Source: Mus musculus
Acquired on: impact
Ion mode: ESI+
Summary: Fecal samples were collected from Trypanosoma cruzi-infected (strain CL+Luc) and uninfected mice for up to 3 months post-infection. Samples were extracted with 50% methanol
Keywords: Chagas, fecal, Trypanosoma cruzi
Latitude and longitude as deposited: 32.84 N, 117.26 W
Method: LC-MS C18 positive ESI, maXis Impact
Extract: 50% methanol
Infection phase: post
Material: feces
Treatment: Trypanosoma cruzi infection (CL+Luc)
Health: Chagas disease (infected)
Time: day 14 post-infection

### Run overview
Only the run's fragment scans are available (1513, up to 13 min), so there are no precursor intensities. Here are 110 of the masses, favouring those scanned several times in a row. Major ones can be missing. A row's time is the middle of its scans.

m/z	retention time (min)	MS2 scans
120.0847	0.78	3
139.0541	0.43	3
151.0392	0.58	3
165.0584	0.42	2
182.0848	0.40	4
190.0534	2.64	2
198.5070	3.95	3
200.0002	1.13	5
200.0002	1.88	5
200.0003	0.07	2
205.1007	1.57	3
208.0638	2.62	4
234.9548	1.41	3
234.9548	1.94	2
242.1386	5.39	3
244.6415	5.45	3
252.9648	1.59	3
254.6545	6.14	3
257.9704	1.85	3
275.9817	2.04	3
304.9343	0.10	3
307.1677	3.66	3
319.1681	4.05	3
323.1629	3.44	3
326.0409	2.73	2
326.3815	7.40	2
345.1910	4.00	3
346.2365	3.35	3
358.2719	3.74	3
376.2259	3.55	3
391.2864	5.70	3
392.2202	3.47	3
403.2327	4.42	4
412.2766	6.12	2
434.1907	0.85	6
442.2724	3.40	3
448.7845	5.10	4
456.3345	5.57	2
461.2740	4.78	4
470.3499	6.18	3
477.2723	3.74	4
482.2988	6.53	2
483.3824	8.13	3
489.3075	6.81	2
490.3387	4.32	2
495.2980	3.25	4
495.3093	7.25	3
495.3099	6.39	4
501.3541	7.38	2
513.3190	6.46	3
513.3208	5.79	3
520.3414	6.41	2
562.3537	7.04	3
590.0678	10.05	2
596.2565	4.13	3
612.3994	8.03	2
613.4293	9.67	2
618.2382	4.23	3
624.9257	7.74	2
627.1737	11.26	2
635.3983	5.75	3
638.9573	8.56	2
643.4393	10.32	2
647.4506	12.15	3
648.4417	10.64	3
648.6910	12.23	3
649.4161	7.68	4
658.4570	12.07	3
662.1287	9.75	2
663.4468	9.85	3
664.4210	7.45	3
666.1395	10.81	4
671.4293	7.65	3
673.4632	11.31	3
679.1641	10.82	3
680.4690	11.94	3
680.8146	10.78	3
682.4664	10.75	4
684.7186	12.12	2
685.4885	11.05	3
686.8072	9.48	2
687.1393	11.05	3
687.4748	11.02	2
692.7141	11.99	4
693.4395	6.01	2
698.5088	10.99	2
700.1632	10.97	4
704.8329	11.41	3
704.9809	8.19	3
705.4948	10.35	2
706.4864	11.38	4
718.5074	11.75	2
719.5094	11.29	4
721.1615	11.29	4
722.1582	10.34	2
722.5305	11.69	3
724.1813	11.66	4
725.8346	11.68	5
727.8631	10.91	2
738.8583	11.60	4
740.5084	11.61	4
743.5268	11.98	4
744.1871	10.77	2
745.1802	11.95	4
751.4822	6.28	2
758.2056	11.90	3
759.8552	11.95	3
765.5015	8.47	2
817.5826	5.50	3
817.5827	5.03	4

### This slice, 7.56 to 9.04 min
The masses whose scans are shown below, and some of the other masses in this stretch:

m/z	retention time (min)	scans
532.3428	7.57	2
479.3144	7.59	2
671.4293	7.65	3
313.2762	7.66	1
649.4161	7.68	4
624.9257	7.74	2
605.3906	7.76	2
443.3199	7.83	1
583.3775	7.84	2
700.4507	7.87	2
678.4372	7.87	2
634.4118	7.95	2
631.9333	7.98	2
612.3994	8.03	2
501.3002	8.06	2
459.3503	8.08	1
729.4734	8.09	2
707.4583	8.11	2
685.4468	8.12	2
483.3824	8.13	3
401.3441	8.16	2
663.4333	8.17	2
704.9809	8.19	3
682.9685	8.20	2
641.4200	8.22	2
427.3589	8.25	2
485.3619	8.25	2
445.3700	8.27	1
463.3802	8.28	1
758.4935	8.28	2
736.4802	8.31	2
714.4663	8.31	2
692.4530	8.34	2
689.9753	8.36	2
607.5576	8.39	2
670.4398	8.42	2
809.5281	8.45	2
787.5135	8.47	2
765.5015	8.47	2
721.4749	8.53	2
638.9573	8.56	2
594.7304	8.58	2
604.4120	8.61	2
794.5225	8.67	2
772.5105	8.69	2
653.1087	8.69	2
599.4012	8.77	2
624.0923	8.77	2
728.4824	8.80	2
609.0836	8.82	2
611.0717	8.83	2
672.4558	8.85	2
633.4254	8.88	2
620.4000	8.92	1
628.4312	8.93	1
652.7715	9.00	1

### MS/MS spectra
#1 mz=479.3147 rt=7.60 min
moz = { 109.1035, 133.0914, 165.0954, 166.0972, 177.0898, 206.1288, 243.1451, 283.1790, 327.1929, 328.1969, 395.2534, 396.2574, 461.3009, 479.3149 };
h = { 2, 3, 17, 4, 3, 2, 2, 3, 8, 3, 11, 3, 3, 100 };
Tentative composition C29H44NaO4+. A better scan would help confirm this.

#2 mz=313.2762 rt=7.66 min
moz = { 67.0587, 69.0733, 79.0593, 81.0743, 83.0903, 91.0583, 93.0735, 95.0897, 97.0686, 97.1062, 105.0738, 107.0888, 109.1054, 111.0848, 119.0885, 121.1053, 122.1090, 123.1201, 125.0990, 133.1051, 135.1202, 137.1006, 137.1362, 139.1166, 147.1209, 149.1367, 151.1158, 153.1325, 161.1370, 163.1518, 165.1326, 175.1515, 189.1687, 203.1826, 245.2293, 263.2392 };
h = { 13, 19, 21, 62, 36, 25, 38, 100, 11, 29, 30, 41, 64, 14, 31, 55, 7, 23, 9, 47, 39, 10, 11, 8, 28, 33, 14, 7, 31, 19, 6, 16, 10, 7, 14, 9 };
Tentative composition C19H37O3+. A better scan would help confirm this. Some main peaks are unassigned, so the spectrum may be mixed.

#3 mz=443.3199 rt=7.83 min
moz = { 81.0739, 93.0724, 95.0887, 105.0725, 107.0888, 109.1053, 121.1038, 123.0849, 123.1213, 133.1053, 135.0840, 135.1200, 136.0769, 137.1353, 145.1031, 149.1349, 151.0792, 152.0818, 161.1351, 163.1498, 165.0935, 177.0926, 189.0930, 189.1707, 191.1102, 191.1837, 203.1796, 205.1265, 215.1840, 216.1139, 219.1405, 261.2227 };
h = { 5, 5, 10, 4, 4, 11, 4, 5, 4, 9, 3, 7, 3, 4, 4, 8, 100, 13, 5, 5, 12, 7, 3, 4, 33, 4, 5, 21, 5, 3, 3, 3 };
Tentative composition C28H43O4+. A better scan would help confirm this. Some main peaks are unassigned, so the spectrum may be mixed.

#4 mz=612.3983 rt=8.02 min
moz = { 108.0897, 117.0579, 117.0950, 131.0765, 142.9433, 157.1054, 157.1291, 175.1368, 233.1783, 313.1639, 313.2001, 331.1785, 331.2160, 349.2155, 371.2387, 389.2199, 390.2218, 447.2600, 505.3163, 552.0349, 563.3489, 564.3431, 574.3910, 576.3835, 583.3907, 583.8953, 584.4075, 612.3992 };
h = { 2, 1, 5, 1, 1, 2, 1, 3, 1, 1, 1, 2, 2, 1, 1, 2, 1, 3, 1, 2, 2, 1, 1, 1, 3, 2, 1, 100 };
Losses from the precursor: CO to 584.4075, 2 H2O to 576.3835. Formula: undetermined. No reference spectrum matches.

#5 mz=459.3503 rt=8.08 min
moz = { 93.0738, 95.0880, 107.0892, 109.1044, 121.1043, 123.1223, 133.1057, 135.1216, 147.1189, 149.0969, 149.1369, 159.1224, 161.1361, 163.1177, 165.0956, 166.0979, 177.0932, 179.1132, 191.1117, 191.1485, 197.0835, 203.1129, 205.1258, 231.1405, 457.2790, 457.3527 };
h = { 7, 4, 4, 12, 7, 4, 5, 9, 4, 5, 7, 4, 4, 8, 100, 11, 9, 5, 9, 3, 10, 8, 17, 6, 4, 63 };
The ion is C29H47O4+. A better scan would help confirm this. Some main peaks are unassigned, so the spectrum may be mixed.

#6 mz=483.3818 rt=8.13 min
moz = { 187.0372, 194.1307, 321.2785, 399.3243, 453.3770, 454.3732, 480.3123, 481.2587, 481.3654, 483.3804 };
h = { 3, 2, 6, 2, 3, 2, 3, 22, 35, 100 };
Tentative composition C30H52NaO3+. A better scan would help confirm this.

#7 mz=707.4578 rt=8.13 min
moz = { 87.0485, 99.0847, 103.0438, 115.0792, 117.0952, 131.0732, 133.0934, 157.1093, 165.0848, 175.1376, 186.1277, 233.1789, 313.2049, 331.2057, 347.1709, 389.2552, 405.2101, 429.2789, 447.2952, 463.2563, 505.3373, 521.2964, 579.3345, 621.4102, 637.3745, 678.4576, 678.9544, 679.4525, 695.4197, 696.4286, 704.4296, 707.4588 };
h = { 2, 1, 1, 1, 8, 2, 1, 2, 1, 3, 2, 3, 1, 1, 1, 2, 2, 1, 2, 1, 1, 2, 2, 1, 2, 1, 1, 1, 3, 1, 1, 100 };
Tentative composition C34H68NaO13+. A better scan would help confirm this.

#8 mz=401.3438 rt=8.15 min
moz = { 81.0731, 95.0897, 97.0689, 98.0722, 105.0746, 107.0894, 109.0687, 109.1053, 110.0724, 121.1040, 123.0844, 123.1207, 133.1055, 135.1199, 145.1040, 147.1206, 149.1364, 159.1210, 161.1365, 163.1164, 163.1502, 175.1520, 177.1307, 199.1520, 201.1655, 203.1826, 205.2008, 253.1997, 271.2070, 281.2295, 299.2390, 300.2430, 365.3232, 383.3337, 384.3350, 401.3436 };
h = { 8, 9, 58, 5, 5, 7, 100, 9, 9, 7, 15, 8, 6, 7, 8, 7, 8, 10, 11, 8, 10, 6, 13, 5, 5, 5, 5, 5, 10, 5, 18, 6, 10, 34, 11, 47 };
Likely formula C27H44O2 ([M+H]+, ion C27H45O2+). Some main peaks are unassigned, so the spectrum may be mixed.

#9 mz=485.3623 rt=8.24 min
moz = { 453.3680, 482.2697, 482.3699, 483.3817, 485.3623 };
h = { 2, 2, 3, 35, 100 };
The ion is C29H50NaO4+. Another ion of the same compound would help confirm this.

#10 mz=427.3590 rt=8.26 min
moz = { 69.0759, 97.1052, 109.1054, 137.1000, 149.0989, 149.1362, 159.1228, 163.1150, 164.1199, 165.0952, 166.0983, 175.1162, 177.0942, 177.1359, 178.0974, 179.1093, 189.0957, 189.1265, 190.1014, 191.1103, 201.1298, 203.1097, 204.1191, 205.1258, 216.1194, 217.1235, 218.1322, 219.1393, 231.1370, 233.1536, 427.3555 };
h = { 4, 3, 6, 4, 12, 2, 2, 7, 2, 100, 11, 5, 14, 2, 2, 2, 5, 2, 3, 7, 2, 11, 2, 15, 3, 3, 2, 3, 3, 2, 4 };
Tentative composition C29H47O2+. A better scan would help confirm this. Some main peaks are unassigned, so the spectrum may be mixed.

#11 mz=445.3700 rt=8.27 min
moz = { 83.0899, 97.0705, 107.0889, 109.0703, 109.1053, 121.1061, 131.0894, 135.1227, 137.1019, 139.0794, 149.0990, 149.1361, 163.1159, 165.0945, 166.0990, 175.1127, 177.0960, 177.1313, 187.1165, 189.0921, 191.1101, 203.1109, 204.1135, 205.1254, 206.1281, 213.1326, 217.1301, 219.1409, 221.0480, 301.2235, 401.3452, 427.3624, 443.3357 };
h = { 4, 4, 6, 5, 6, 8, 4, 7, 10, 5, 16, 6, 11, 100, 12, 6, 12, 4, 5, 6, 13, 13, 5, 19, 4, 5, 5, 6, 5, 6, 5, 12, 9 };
Tentative composition C29H49O3+. A better scan would help confirm this. Some main peaks are unassigned, so the spectrum may be mixed.

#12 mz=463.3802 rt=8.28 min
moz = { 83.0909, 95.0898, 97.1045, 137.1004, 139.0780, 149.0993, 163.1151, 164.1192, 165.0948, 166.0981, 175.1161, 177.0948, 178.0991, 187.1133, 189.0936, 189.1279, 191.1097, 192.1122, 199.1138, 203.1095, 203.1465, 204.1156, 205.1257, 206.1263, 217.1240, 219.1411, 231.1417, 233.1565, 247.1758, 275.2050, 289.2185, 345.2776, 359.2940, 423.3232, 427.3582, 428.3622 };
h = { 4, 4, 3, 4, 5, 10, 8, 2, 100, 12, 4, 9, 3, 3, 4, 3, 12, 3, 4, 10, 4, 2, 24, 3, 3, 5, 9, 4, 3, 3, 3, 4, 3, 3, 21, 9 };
Tentative composition C29H51O4+. Another ion of the same compound would help confirm this. Some main peaks are unassigned, so the spectrum may be mixed.

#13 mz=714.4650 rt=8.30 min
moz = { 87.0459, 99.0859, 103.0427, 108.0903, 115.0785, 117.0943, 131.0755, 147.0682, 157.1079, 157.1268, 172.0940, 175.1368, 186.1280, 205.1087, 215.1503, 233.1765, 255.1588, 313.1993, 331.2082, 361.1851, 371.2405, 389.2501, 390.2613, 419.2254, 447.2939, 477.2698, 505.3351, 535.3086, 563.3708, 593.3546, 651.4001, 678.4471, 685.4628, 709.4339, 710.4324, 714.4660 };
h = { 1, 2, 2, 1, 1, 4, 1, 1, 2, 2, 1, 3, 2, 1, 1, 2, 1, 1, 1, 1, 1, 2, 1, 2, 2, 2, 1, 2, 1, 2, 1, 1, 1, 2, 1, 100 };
Losses from the precursor: 2 H2O to 678.4471. Formula: undetermined. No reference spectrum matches.

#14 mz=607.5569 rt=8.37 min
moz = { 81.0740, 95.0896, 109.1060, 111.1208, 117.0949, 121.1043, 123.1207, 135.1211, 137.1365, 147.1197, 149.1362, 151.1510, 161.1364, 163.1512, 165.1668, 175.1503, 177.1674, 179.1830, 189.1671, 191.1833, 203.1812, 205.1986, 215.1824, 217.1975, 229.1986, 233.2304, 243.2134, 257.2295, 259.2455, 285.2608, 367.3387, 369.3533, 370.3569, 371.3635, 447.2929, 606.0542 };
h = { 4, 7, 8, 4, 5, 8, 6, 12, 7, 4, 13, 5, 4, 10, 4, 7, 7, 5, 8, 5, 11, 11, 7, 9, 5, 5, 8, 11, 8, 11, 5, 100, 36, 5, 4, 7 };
Formula: undetermined. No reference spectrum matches.

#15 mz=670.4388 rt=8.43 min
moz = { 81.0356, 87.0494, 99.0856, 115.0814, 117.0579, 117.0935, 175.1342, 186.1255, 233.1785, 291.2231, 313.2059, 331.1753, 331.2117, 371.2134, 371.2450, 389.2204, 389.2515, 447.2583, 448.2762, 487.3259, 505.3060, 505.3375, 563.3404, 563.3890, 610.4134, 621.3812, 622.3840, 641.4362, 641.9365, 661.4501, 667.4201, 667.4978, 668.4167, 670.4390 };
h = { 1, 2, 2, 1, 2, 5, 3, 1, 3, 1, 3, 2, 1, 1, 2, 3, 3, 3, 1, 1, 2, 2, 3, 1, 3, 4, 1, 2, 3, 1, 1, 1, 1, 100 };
Formula: undetermined. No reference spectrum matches.

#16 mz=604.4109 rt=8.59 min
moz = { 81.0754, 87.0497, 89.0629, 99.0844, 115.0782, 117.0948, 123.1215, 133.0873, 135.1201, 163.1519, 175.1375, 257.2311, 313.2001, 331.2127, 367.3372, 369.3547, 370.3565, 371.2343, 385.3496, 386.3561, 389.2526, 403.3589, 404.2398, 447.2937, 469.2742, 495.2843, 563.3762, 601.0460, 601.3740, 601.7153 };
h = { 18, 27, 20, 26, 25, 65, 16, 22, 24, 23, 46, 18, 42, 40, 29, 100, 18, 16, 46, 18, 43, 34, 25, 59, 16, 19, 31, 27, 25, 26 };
Tentative composition C28H62NO10S+. This spectrum alone may not be enough to confirm it.

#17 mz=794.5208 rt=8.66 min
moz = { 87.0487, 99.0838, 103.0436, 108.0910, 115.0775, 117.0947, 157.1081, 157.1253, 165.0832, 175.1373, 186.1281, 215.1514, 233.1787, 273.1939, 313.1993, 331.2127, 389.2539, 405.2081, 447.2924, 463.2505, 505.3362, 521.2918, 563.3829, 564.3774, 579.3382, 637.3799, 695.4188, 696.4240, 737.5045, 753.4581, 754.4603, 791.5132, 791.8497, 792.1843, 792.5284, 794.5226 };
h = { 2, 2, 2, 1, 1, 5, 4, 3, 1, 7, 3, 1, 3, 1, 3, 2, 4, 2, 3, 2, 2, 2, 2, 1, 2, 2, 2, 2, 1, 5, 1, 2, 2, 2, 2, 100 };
Formula: undetermined. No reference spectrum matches.

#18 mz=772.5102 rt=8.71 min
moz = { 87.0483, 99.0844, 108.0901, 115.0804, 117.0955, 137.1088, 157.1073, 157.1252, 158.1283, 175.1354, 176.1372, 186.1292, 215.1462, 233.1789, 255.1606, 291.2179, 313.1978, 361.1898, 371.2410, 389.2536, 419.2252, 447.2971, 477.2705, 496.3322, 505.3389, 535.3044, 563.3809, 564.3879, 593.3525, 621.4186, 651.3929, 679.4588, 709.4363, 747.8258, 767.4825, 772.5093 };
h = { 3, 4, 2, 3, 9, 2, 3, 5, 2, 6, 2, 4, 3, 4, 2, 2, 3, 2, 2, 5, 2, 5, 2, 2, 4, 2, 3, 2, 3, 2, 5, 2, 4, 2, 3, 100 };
Formula: undetermined. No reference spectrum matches.

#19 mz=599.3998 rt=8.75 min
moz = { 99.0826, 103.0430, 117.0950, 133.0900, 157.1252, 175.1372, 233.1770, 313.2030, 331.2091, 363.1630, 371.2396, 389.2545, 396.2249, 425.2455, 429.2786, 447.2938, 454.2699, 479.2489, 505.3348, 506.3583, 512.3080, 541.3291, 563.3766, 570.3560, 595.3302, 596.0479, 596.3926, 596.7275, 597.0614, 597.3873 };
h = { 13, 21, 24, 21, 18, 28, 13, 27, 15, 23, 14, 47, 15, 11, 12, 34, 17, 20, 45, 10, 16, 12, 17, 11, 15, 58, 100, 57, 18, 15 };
Formula: undetermined. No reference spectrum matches.

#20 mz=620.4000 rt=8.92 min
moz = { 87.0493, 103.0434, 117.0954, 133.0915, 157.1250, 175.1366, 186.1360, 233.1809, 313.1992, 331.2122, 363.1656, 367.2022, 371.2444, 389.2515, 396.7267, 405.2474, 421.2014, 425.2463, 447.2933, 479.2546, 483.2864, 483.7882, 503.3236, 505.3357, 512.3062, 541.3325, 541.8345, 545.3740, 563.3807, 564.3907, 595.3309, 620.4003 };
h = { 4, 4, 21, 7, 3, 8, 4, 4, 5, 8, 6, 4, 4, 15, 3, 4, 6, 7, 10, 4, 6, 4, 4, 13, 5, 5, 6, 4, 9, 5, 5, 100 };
Losses from the precursor: C2H5NO2 to 545.3740. Formula: undetermined. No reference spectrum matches.

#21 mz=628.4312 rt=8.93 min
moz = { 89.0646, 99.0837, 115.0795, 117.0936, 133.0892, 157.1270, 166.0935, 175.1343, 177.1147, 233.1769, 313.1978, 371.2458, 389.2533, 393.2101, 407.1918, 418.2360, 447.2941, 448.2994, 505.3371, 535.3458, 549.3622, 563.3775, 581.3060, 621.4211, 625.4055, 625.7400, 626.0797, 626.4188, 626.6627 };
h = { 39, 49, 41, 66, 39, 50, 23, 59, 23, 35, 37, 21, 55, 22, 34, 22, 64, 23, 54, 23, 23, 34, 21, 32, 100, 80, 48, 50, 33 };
Reads as siloxane background ion. A better scan would help confirm this.

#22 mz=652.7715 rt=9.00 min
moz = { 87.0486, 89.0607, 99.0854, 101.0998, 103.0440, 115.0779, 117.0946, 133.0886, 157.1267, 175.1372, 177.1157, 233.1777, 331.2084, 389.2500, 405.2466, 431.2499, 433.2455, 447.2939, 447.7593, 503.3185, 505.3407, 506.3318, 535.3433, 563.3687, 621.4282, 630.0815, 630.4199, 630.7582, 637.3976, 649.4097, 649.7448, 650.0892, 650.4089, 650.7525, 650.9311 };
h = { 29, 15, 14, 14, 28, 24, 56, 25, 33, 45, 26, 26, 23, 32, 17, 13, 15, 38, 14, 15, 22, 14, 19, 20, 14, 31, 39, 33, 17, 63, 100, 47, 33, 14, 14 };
Formula: undetermined. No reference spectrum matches.

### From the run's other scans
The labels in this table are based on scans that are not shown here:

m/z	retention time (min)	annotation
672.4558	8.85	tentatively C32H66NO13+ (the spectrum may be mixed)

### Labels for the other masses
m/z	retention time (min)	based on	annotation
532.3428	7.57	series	likely an ethoxylated polymer, in a series with steps of C2H4O
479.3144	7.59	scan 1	tentatively C29H44NaO4+
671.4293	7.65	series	likely an ethoxylated polymer, in a series with steps of C2H4O
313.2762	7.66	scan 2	tentatively C19H37O3+ (the spectrum may be mixed)
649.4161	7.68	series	likely an ethoxylated polymer, in a series with steps of C2H4O
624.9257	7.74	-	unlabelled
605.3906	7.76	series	likely an ethoxylated polymer, in a series with steps of C2H4O
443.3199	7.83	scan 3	tentatively C28H43O4+ (the spectrum may be mixed)
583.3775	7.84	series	likely an ethoxylated polymer, in a series with steps of C2H4O
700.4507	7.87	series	likely an ethoxylated polymer, in a series with steps of C2H4O
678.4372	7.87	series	likely an ethoxylated polymer, in a series with steps of C2H4O
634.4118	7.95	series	likely an ethoxylated polymer, in a series with steps of C2H4O
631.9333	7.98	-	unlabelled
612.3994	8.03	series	likely an ethoxylated polymer, in a series with steps of C2H4O
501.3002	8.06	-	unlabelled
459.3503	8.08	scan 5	probably C29H47O4+ (the spectrum may be mixed)
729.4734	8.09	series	likely an ethoxylated polymer, in a series with steps of C2H4O
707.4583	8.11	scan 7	tentatively C34H68NaO13+, in a PEG-type series, so probably a contaminant
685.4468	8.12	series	likely an ethoxylated polymer, in a series with steps of C2H4O
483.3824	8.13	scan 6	tentatively C30H52NaO3+
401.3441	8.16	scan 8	probably C27H44O2 [M+H]+ (the spectrum may be mixed)
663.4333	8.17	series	likely an ethoxylated polymer, in a series with steps of C2H4O
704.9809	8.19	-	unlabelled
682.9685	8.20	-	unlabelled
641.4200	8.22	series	likely an ethoxylated polymer, in a series with steps of C2H4O
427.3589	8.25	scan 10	tentatively C29H47O2+ (the spectrum may be mixed)
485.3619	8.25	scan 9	probably C29H50NaO4+
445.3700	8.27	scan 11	tentatively C29H49O3+ (the spectrum may be mixed)
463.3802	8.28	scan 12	tentatively C29H51O4+ (the spectrum may be mixed)
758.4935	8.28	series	likely an ethoxylated polymer, in a series with steps of C2H4O
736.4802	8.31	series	likely an ethoxylated polymer, in a series with steps of C2H4O
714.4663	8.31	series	likely an ethoxylated polymer, in a series with steps of C2H4O
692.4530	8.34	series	likely an ethoxylated polymer, in a series with steps of C2H4O
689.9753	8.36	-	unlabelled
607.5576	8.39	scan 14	unlabelled
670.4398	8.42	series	likely an ethoxylated polymer, in a series with steps of C2H4O
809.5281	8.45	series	likely an ethoxylated polymer, in a series with steps of C2H4O
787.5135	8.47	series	likely an ethoxylated polymer, in a series with steps of C2H4O
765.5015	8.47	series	likely an ethoxylated polymer, in a series with steps of C2H4O
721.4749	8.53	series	likely an ethoxylated polymer, in a series with steps of C2H4O
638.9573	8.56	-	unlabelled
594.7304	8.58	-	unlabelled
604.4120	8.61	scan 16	tentatively C28H62NO10S+
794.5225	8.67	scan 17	unlabelled
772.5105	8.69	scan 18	unlabelled
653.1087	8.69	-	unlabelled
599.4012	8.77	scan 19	unlabelled
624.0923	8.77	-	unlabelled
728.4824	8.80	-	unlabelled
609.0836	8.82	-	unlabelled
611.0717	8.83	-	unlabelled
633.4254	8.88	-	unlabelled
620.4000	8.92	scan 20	unlabelled
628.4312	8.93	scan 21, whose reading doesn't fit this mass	unlabelled
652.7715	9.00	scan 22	unlabelled